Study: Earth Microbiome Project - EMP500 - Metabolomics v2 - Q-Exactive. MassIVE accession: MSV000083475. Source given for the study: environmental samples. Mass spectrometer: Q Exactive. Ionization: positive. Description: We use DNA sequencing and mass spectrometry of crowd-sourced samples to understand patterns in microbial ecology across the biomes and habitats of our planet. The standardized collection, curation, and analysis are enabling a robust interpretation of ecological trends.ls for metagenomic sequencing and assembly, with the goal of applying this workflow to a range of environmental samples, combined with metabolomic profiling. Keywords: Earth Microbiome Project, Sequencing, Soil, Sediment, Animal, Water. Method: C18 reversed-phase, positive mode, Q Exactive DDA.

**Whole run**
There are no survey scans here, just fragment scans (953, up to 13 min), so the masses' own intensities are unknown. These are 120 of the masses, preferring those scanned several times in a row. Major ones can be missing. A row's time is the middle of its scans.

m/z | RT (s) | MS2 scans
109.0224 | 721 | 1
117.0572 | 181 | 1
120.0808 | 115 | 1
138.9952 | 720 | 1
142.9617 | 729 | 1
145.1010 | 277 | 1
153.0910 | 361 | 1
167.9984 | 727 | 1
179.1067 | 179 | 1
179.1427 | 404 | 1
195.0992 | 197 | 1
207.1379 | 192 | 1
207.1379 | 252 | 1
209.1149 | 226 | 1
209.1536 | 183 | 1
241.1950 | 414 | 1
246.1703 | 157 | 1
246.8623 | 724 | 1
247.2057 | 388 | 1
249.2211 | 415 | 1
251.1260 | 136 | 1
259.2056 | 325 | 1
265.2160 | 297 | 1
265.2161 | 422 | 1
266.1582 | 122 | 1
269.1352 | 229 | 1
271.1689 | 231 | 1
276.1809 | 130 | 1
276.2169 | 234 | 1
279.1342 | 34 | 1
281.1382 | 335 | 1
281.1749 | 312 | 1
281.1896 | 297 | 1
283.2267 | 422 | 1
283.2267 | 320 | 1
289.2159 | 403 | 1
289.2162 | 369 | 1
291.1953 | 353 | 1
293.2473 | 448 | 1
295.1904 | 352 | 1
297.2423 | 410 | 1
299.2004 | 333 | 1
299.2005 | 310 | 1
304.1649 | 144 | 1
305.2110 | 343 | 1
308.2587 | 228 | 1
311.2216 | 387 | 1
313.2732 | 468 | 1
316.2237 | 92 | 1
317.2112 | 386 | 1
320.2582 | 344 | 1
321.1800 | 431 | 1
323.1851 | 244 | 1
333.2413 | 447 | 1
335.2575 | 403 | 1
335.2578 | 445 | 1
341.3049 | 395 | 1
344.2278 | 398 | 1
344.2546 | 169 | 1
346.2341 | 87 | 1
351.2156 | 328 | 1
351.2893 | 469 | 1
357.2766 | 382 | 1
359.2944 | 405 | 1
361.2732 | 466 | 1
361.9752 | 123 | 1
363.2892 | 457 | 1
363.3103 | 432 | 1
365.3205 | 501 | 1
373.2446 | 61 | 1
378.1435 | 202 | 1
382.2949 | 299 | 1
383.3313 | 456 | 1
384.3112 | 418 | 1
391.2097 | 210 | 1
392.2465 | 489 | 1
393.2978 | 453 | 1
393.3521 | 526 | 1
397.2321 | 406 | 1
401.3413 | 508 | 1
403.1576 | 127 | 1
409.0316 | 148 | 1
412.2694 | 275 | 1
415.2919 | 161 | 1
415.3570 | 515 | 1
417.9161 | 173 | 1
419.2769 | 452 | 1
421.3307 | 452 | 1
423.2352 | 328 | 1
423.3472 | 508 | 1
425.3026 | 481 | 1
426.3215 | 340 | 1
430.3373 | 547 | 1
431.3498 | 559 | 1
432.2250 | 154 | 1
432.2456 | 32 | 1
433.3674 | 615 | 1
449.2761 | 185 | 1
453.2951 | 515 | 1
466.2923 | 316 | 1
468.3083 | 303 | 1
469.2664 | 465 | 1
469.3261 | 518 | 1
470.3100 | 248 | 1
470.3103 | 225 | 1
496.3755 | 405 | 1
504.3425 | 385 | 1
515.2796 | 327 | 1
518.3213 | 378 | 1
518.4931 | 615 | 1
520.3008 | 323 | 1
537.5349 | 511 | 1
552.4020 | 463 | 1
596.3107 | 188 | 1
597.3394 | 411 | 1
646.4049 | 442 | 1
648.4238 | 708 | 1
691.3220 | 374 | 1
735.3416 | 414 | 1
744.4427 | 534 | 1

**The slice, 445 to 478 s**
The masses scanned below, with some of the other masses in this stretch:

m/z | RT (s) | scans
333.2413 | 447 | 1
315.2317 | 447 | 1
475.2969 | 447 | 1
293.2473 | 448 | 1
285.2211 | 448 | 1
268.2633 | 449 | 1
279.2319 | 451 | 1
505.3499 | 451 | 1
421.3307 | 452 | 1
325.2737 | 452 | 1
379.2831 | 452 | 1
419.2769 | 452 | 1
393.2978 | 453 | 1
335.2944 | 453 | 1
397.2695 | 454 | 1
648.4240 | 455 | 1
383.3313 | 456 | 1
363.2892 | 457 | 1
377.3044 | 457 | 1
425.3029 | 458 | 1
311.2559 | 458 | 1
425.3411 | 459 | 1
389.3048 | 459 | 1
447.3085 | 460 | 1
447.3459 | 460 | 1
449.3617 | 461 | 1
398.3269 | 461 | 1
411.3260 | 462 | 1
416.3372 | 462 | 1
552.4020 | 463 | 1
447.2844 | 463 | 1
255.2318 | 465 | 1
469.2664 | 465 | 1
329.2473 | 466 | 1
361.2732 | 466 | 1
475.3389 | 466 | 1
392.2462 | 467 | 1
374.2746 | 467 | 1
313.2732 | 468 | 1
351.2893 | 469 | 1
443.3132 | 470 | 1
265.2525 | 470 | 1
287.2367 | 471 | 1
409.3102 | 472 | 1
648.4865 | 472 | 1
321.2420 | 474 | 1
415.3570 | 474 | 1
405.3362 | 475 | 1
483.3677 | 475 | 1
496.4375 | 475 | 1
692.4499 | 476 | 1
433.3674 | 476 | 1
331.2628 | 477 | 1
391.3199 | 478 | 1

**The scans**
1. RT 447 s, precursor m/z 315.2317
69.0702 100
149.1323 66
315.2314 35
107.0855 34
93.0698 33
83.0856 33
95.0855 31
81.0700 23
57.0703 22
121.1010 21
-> The ion is C21H31O2+. (p = 1.00).
Fragment ions: 315.2314: C21H31O2+ (precursor); 149.1323: C11H17+; 121.1010: C9H13+; 107.0855: C8H11+; 95.0855: C7H11+; 93.0698: C7H9+; 83.0856: C6H11+; 81.0700: C6H9+; 69.0702: C5H9+; 57.0703: C4H9+

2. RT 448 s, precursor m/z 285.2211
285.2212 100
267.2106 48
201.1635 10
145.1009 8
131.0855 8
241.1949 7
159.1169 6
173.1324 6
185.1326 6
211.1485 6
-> The ion is C20H29O+. (p = 1.00).
Fragment ions: 285.2212: C20H29O+ (precursor); 267.2106: C20H27+; 241.1949: C18H25+; 211.1485: C16H19+; 201.1635: C15H21+; 185.1326: C14H17+; 173.1324: C13H17+; 159.1169: C12H15+; 145.1009: C11H13+; 131.0855: C10H11+

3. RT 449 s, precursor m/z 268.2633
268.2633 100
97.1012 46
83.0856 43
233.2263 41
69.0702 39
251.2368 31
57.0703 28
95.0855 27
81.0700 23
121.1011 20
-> Level 3: related to FA 18:1 amide, with -CH2 (-14.0157 Da). Formula C17H33NO, [M+H]+. Probably one CH2 fewer (demethylated form or lower homolog); the site is not known.
Fragment ions: 268.2633: C17H34NO+ (precursor); 251.2368: C17H31O+; 233.2263: C17H29+; 121.1011: C9H13+; 97.1012: C7H13+; 95.0855: C7H11+; 83.0856: C6H11+; 81.0700: C6H9+; 69.0702: C5H9+; 57.0703: C4H9+

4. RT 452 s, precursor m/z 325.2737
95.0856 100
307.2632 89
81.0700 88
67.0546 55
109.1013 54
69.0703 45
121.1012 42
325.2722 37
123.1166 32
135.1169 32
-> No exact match. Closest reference: 8-hydroxy-8-(3-octyloxiran-2-yl)octanoic acid, CCCCCCCCC1OC1C(O)CCCCCCC(=O)O ([M+H-H2O]+ 297.2424), shifted by +28.0313 (+C2H4). Ion formula C20H37O3+. Reads as C2H4 more (chain two carbons longer, or two methyls). Treat the relationship as a lead only.
Fragment ions: 325.2722: C20H37O3+ (precursor); 307.2632: C20H35O2+; 135.1169: C10H15+; 123.1166: C9H15+; 121.1012: C9H13+; 109.1013: C8H13+; 95.0856: C7H11+; 81.0700: C6H9+; 69.0703: C5H9+; 67.0546: C5H7+

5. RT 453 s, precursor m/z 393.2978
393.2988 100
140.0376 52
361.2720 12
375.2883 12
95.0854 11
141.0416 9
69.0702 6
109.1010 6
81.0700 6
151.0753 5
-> Best ion formula, uncertain: C22H42NaO4+. This ion alone may not settle the call.

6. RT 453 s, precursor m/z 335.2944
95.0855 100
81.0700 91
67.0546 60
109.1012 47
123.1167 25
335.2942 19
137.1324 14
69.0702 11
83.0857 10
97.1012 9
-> The ion is C22H39O2+. (p = 1.00).
Fragment ions: 335.2942: C22H39O2+ (precursor); 137.1324: C10H17+; 123.1167: C9H15+; 109.1012: C8H13+; 97.1012: C7H13+; 95.0855: C7H11+; 83.0857: C6H11+; 81.0700: C6H9+; 69.0702: C5H9+; 67.0546: C5H7+

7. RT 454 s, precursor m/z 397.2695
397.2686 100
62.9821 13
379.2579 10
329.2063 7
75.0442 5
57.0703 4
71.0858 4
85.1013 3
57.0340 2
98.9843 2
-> Precursor loses H2O to 379.2579, C5H8 to 329.2063. Low-mass fragments fit 85.1013 C6H13+, 75.0442 C3H7O2+, 71.0858 C5H11+, 57.0703 C4H9+. Formula: undetermined. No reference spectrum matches.

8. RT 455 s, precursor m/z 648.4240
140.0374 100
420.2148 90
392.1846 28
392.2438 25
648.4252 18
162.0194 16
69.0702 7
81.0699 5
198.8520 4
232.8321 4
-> Low-mass fragments fit 81.0699 C6H9+, 69.0702 C5H9+. Formula: undetermined. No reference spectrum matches.

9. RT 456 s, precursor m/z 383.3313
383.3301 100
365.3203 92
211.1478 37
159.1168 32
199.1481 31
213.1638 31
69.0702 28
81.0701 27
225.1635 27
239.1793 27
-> The ion is C27H43O+. (p = 0.99).
Fragment ions: 383.3301: C27H43O+ (precursor); 365.3203: C27H41+; 239.1793: C18H23+; 225.1635: C17H21+; 213.1638: C16H21+; 211.1478: C16H19+; 199.1481: C15H19+; 159.1168: C12H15+; 81.0701: C6H9+; 69.0702: C5H9+

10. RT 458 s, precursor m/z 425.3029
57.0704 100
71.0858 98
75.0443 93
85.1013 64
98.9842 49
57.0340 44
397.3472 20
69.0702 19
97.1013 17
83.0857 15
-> A weak lead: LPA O-18:0, C21H45O6P, [M+H]+. (p = 0.51).
Fragment ions: 98.9842: H4O4P+; 97.1013: C7H13+; 85.1013: C6H13+; 83.0857: C6H11+; 75.0443: C3H7O2+; 71.0858: C5H11+; 69.0702: C5H9+; 57.0704: C4H9+; 57.0340: C3H5O+

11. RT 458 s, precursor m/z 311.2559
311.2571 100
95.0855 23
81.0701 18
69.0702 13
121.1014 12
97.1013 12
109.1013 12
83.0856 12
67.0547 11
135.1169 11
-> Low-mass fragments fit 109.1013 C8H13+, 97.1013 C7H13+, 95.0855 C7H11+, 83.0856 C6H11+, 81.0701 C6H9+, 69.0702 C5H9+, 67.0547 C5H7+. Formula: undetermined. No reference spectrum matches.

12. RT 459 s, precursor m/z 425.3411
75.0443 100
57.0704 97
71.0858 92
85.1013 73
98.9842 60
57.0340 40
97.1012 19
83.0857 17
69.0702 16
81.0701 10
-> The ion is C29H45O2+. This scan alone may not settle the call. (p = 0.95).
Fragment ions: 97.1012: C7H13+; 85.1013: C6H13+; 83.0857: C6H11+; 81.0701: C6H9+; 75.0443: C3H7O2+; 71.0858: C5H11+; 69.0702: C5H9+; 57.0704: C4H9+; 57.0340: C3H5O+

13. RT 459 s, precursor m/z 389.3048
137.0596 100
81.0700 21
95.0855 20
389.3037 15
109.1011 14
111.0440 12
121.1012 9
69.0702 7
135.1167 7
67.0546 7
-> The ion is C25H41O3+. (p = 0.99).
Fragment ions: 389.3037: C25H41O3+ (precursor); 137.0596: C8H9O2+; 135.1167: C10H15+; 121.1012: C9H13+; 111.0440: C6H7O2+; 109.1011: C8H13+; 95.0855: C7H11+; 81.0700: C6H9+; 69.0702: C5H9+; 67.0546: C5H7+

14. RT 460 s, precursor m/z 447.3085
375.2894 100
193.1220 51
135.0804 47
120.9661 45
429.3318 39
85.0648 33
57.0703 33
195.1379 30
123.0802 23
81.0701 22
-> Low-mass fragments fit 135.0804 C9H11O+, 123.0802 C8H11O+, 85.0648 C5H9O+, 81.0701 C6H9+, 57.0703 C4H9+. Formula: undetermined. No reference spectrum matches.

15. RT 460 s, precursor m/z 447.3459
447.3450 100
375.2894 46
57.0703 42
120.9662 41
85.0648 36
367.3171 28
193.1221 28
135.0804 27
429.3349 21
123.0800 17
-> Best ion formula, uncertain: C28H47O4+. (p = 0.57).
Fragment ions: 447.3450: C28H47O4+ (precursor); 429.3349: C28H45O3+; 375.2894: C24H39O3+; 193.1221: C12H17O2+; 135.0804: C9H11O+; 123.0800: C8H11O+; 85.0648: C5H9O+; 57.0703: C4H9+

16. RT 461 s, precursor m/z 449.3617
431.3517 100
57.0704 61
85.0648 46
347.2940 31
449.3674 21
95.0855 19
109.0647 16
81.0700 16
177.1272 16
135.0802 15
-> Best ion formula, uncertain: C28H49O4+. (p = 0.87).
Fragment ions: 449.3674: C28H49O4+ (precursor); 431.3517: C28H47O3+; 347.2940: C23H39O2+; 177.1272: C12H17O+; 135.0802: C9H11O+; 109.0647: C7H9O+; 95.0855: C7H11+; 85.0648: C5H9O+; 81.0700: C6H9+; 57.0704: C4H9+

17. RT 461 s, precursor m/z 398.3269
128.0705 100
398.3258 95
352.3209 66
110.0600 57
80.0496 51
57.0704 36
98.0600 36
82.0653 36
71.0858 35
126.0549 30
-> Precursor ion composition C23H44NO4+; no structure assigned.
Fragment ions: 398.3258: C23H44NO4+ (precursor); 352.3209: C22H42NO2+; 128.0705: C6H10NO2+; 126.0549: C6H8NO2+; 110.0600: C6H8NO+; 98.0600: C5H8NO+; 82.0653: C5H8N+; 80.0496: C5H6N+; 71.0858: C5H11+; 57.0704: C4H9+

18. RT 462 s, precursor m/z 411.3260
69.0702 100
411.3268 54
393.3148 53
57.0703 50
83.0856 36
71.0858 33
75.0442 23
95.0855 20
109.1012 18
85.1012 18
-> The ion is C28H43O2+. (p = 1.00). Class: Steroids and steroid derivatives.
Fragment ions: 411.3268: C28H43O2+ (precursor); 393.3148: C28H41O+; 109.1012: C8H13+; 95.0855: C7H11+; 85.1012: C6H13+; 83.0856: C6H11+; 75.0442: C3H7O2+; 71.0858: C5H11+; 69.0702: C5H9+; 57.0703: C4H9+

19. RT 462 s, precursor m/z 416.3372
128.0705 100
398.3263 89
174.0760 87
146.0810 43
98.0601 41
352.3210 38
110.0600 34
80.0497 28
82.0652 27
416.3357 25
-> The ion is C23H46NO5+. (p = 0.98).
Fragment ions: 416.3357: C23H46NO5+ (precursor); 398.3263: C23H44NO4+; 352.3210: C22H42NO2+; 174.0760: C7H12NO4+; 146.0810: C6H12NO3+; 128.0705: C6H10NO2+; 110.0600: C6H8NO+; 98.0601: C5H8NO+; 82.0652: C5H8N+; 80.0497: C5H6N+

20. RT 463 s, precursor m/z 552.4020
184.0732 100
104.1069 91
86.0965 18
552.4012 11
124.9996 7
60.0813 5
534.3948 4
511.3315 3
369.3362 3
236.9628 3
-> lysophosphatidylcholine; LPC 20:0; C28H58NO7P; [M+H]+.
Fragment ions: 552.4012: C28H59NO7P+ (precursor); 184.0732: C5H15NO4P+; 124.9996: C2H6O4P+; 104.1069: C5H14NO+; 86.0965: C5H12N+; 60.0813: C3H10N+

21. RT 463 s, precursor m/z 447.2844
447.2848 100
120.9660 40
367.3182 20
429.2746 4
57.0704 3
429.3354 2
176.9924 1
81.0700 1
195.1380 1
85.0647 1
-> Best ion formula, uncertain: C21H45NaO6P+.

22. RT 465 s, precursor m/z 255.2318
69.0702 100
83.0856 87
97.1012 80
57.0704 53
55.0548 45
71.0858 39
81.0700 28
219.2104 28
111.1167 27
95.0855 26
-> The ion is C16H31O2+. (p = 1.00). Class: Fatty Acyls.
Fragment ions: 219.2104: C16H27+; 111.1167: C8H15+; 97.1012: C7H13+; 95.0855: C7H11+; 83.0856: C6H11+; 81.0700: C6H9+; 71.0858: C5H11+; 69.0702: C5H9+; 57.0704: C4H9+; 55.0548: C4H7+

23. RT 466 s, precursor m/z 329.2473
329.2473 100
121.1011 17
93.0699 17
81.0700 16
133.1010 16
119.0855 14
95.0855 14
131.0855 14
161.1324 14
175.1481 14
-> The ion is C22H33O2+. (p = 1.00).
Fragment ions: 329.2473: C22H33O2+ (precursor); 175.1481: C13H19+; 161.1324: C12H17+; 133.1010: C10H13+; 131.0855: C10H11+; 121.1011: C9H13+; 119.0855: C9H11+; 95.0855: C7H11+; 93.0699: C7H9+; 81.0700: C6H9+

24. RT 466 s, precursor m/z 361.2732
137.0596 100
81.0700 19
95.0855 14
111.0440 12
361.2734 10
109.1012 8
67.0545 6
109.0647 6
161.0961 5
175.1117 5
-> The ion is C23H37O3+. (p = 0.99).
Fragment ions: 361.2734: C23H37O3+ (precursor); 175.1117: C12H15O+; 161.0961: C11H13O+; 137.0596: C8H9O2+; 111.0440: C6H7O2+; 109.1012: C8H13+; 109.0647: C7H9O+; 95.0855: C7H11+; 81.0700: C6H9+; 67.0545: C5H7+

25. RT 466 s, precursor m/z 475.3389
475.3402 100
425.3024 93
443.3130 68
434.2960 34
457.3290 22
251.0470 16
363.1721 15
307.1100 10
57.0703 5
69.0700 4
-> Best ion formula, uncertain: C27H48NaO5+. This ion alone may not settle the call. (p = 0.60).
Fragment ions: 475.3402: C27H48NaO5+ (precursor); 457.3290: C27H46NaO4+; 443.3130: C26H44NaO4+; 69.0700: C5H9+; 57.0703: C4H9+

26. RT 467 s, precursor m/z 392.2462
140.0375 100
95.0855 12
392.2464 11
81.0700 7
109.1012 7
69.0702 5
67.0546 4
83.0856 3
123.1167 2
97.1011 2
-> Best ion formula, uncertain: C19H38NO5S+. (p = 0.59).
Fragment ions: 392.2464: C19H38NO5S+ (precursor); 140.0375: C3H10NO3S+; 109.1012: C8H13+; 95.0855: C7H11+; 81.0700: C6H9+; 69.0702: C5H9+

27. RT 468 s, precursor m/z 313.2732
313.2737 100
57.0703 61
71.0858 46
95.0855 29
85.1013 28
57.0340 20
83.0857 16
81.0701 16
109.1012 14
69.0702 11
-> The ion is C19H37O3+. (p = 1.00). Class: Glycerolipids.
Fragment ions: 313.2737: C19H37O3+ (precursor); 109.1012: C8H13+; 95.0855: C7H11+; 85.1013: C6H13+; 83.0857: C6H11+; 81.0701: C6H9+; 71.0858: C5H11+; 69.0702: C5H9+; 57.0703: C4H9+; 57.0340: C3H5O+

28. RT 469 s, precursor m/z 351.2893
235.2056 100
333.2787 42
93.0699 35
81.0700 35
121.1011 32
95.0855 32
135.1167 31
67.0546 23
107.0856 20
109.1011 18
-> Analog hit: FA 18:3;O | [M+H]+ | delta +56.0626 | +C4H8. That gives C22H38O3 ([M+H]+). Reads as C4H8 more (longer chain). The link is tentative.
Fragment ions: 333.2787: C22H37O2+; 235.2056: C16H27O+; 135.1167: C10H15+; 121.1011: C9H13+; 109.1011: C8H13+; 107.0856: C8H11+; 95.0855: C7H11+; 93.0699: C7H9+; 81.0700: C6H9+; 67.0546: C5H7+

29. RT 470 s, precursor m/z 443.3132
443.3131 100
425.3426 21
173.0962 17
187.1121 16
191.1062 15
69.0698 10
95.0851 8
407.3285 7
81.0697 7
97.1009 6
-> Best ion formula, uncertain: C26H44NaO4+. (p = 0.66).
Fragment ions: 443.3131: C26H44NaO4+ (precursor); 191.1062: C12H15O2+; 187.1121: C13H15O+; 173.0962: C12H13O+; 97.1009: C7H13+; 95.0851: C7H11+; 81.0697: C6H9+; 69.0698: C5H9+

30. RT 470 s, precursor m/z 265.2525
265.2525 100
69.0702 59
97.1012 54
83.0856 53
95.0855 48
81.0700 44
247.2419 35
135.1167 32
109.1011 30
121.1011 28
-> The ion is C18H33O+. (p = 1.00).
Fragment ions: 265.2525: C18H33O+ (precursor); 247.2419: C18H31+; 135.1167: C10H15+; 121.1011: C9H13+; 109.1011: C8H13+; 97.1012: C7H13+; 95.0855: C7H11+; 83.0856: C6H11+; 81.0700: C6H9+; 69.0702: C5H9+

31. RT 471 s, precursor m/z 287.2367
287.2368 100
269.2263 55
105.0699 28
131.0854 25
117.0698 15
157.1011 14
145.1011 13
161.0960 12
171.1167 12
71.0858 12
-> The ion is C20H31O+. (p = 1.00).
Fragment ions: 287.2368: C20H31O+ (precursor); 269.2263: C20H29+; 171.1167: C13H15+; 161.0960: C11H13O+; 157.1011: C12H13+; 145.1011: C11H13+; 131.0854: C10H11+; 117.0698: C9H9+; 105.0699: C8H9+; 71.0858: C5H11+

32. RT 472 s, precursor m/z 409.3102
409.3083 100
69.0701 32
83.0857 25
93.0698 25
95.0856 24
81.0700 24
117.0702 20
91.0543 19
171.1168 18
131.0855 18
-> The ion is C28H41O2+. (p = 0.98).
Fragment ions: 409.3083: C28H41O2+ (precursor); 171.1168: C13H15+; 131.0855: C10H11+; 117.0702: C9H9+; 95.0856: C7H11+; 93.0698: C7H9+; 91.0543: C7H7+; 83.0857: C6H11+; 81.0700: C6H9+; 69.0701: C5H9+

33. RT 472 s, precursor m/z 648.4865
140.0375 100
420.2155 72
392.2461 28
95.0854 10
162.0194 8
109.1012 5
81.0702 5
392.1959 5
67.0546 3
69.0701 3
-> Low-mass fragments fit 109.1012 C8H13+, 95.0854 C7H11+, 81.0702 C6H9+. Formula: undetermined. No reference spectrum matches.

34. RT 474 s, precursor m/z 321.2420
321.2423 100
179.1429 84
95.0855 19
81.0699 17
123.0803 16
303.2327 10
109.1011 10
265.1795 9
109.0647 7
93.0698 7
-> A weak lead: FA 20:4;O, C20H32O3, [M+H]+. (p = 0.51).
Fragment ions: 321.2423: C20H33O3+ (precursor); 303.2327: C20H31O2+; 265.1795: C16H25O3+; 179.1429: C12H19O+; 123.0803: C8H11O+; 109.1011: C8H13+; 109.0647: C7H9O+; 95.0855: C7H11+; 93.0698: C7H9+; 81.0699: C6H9+

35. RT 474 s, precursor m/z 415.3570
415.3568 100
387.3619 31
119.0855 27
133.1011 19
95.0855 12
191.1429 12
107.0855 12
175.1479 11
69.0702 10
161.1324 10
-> The ion is C28H47O2+. (p = 0.95).
Fragment ions: 415.3568: C28H47O2+ (precursor); 387.3619: C27H47O+; 191.1429: C13H19O+; 175.1479: C13H19+; 161.1324: C12H17+; 133.1011: C10H13+; 119.0855: C9H11+; 107.0855: C8H11+; 95.0855: C7H11+; 69.0702: C5H9+

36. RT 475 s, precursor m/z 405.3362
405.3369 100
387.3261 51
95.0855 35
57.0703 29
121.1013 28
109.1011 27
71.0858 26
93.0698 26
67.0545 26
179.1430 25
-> The ion is C26H45O3+. (p = 0.99).
Fragment ions: 405.3369: C26H45O3+ (precursor); 387.3261: C26H43O2+; 179.1430: C12H19O+; 121.1013: C9H13+; 109.1011: C8H13+; 95.0855: C7H11+; 93.0698: C7H9+; 71.0858: C5H11+; 67.0545: C5H7+; 57.0703: C4H9+

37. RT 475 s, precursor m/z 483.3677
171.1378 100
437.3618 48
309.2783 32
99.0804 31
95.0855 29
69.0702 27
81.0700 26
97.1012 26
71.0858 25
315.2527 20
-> Ion C28H51O6+, likely [M+H]+ of C28H50O6; structure open. (p = 0.77).
Fragment ions: 437.3618: C27H49O4+; 315.2527: C18H35O4+; 309.2783: C20H37O2+; 171.1378: C10H19O2+; 99.0804: C6H11O+; 97.1012: C7H13+; 95.0855: C7H11+; 81.0700: C6H9+; 71.0858: C5H11+; 69.0702: C5H9+

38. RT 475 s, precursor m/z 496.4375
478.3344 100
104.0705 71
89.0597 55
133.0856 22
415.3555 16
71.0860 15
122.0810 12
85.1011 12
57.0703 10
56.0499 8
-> Low-mass fragments fit 133.0856 C6H13O3+, 122.0810 C4H12NO3+, 104.0705 C4H10NO2+, 89.0597 C4H9O2+, 85.1011 C6H13+, 71.0860 C5H11+, 57.0703 C4H9+, 56.0499 C3H6N+. Formula: undetermined. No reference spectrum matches.

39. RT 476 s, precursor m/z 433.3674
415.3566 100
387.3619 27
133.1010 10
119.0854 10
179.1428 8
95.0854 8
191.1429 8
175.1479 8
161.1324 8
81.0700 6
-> The ion is C28H49O3+. (p = 0.98).
Fragment ions: 415.3566: C28H47O2+; 387.3619: C27H47O+; 191.1429: C13H19O+; 179.1428: C12H19O+; 175.1479: C13H19+; 161.1324: C12H17+; 133.1010: C10H13+; 119.0854: C9H11+; 95.0854: C7H11+; 81.0700: C6H9+

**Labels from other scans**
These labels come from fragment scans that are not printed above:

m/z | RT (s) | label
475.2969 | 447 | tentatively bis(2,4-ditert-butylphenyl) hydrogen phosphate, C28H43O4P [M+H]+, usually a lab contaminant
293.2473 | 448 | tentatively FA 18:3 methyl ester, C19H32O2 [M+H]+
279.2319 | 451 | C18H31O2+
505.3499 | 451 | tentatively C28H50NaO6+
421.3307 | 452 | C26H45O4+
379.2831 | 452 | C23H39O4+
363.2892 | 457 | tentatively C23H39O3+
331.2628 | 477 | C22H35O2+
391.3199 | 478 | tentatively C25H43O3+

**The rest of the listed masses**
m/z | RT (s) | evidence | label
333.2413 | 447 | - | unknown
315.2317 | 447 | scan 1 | C21H31O2+
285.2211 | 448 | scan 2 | C20H29O+
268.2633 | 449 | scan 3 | probably C17H33NO [M+H]+
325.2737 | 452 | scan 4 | C20H37O3+
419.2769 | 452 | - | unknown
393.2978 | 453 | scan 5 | tentatively C22H42NaO4+
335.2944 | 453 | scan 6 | C22H39O2+
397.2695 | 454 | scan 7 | unknown
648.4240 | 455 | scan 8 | unknown
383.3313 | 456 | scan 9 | C27H43O+
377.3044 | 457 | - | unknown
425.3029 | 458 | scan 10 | tentatively LPA O-18:0, C21H45O6P [M+H]+
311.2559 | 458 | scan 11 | unknown
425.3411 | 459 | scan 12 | probably C29H45O2+
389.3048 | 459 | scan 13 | C25H41O3+
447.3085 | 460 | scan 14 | unknown
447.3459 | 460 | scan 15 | tentatively C28H47O4+
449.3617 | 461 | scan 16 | tentatively C28H49O4+
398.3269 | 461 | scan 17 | C23H44NO4+
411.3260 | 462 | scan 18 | C28H43O2+
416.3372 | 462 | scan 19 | C23H46NO5+
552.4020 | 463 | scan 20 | LPC 20:0, C28H58NO7P [M+H]+
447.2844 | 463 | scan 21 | tentatively C21H45NaO6P+
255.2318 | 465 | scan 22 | C16H31O2+
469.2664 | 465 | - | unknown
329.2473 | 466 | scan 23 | C22H33O2+
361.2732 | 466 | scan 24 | C23H37O3+
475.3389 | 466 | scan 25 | tentatively C27H48NaO5+
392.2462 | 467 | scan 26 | tentatively C19H38NO5S+
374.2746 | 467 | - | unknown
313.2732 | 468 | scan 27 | C19H37O3+
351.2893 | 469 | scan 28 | probably C22H38O3 [M+H]+
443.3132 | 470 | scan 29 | tentatively C26H44NaO4+
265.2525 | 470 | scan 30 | C18H33O+
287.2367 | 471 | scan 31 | C20H31O+
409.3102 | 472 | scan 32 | C28H41O2+
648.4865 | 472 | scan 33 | unknown
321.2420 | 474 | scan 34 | tentatively FA 20:4;O, C20H32O3 [M+H]+
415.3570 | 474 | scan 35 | C28H47O2+
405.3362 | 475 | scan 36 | C26H45O3+
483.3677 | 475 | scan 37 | probably C28H50O6 [M+H]+
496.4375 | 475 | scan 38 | unknown
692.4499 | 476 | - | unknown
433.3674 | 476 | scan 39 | C28H49O3+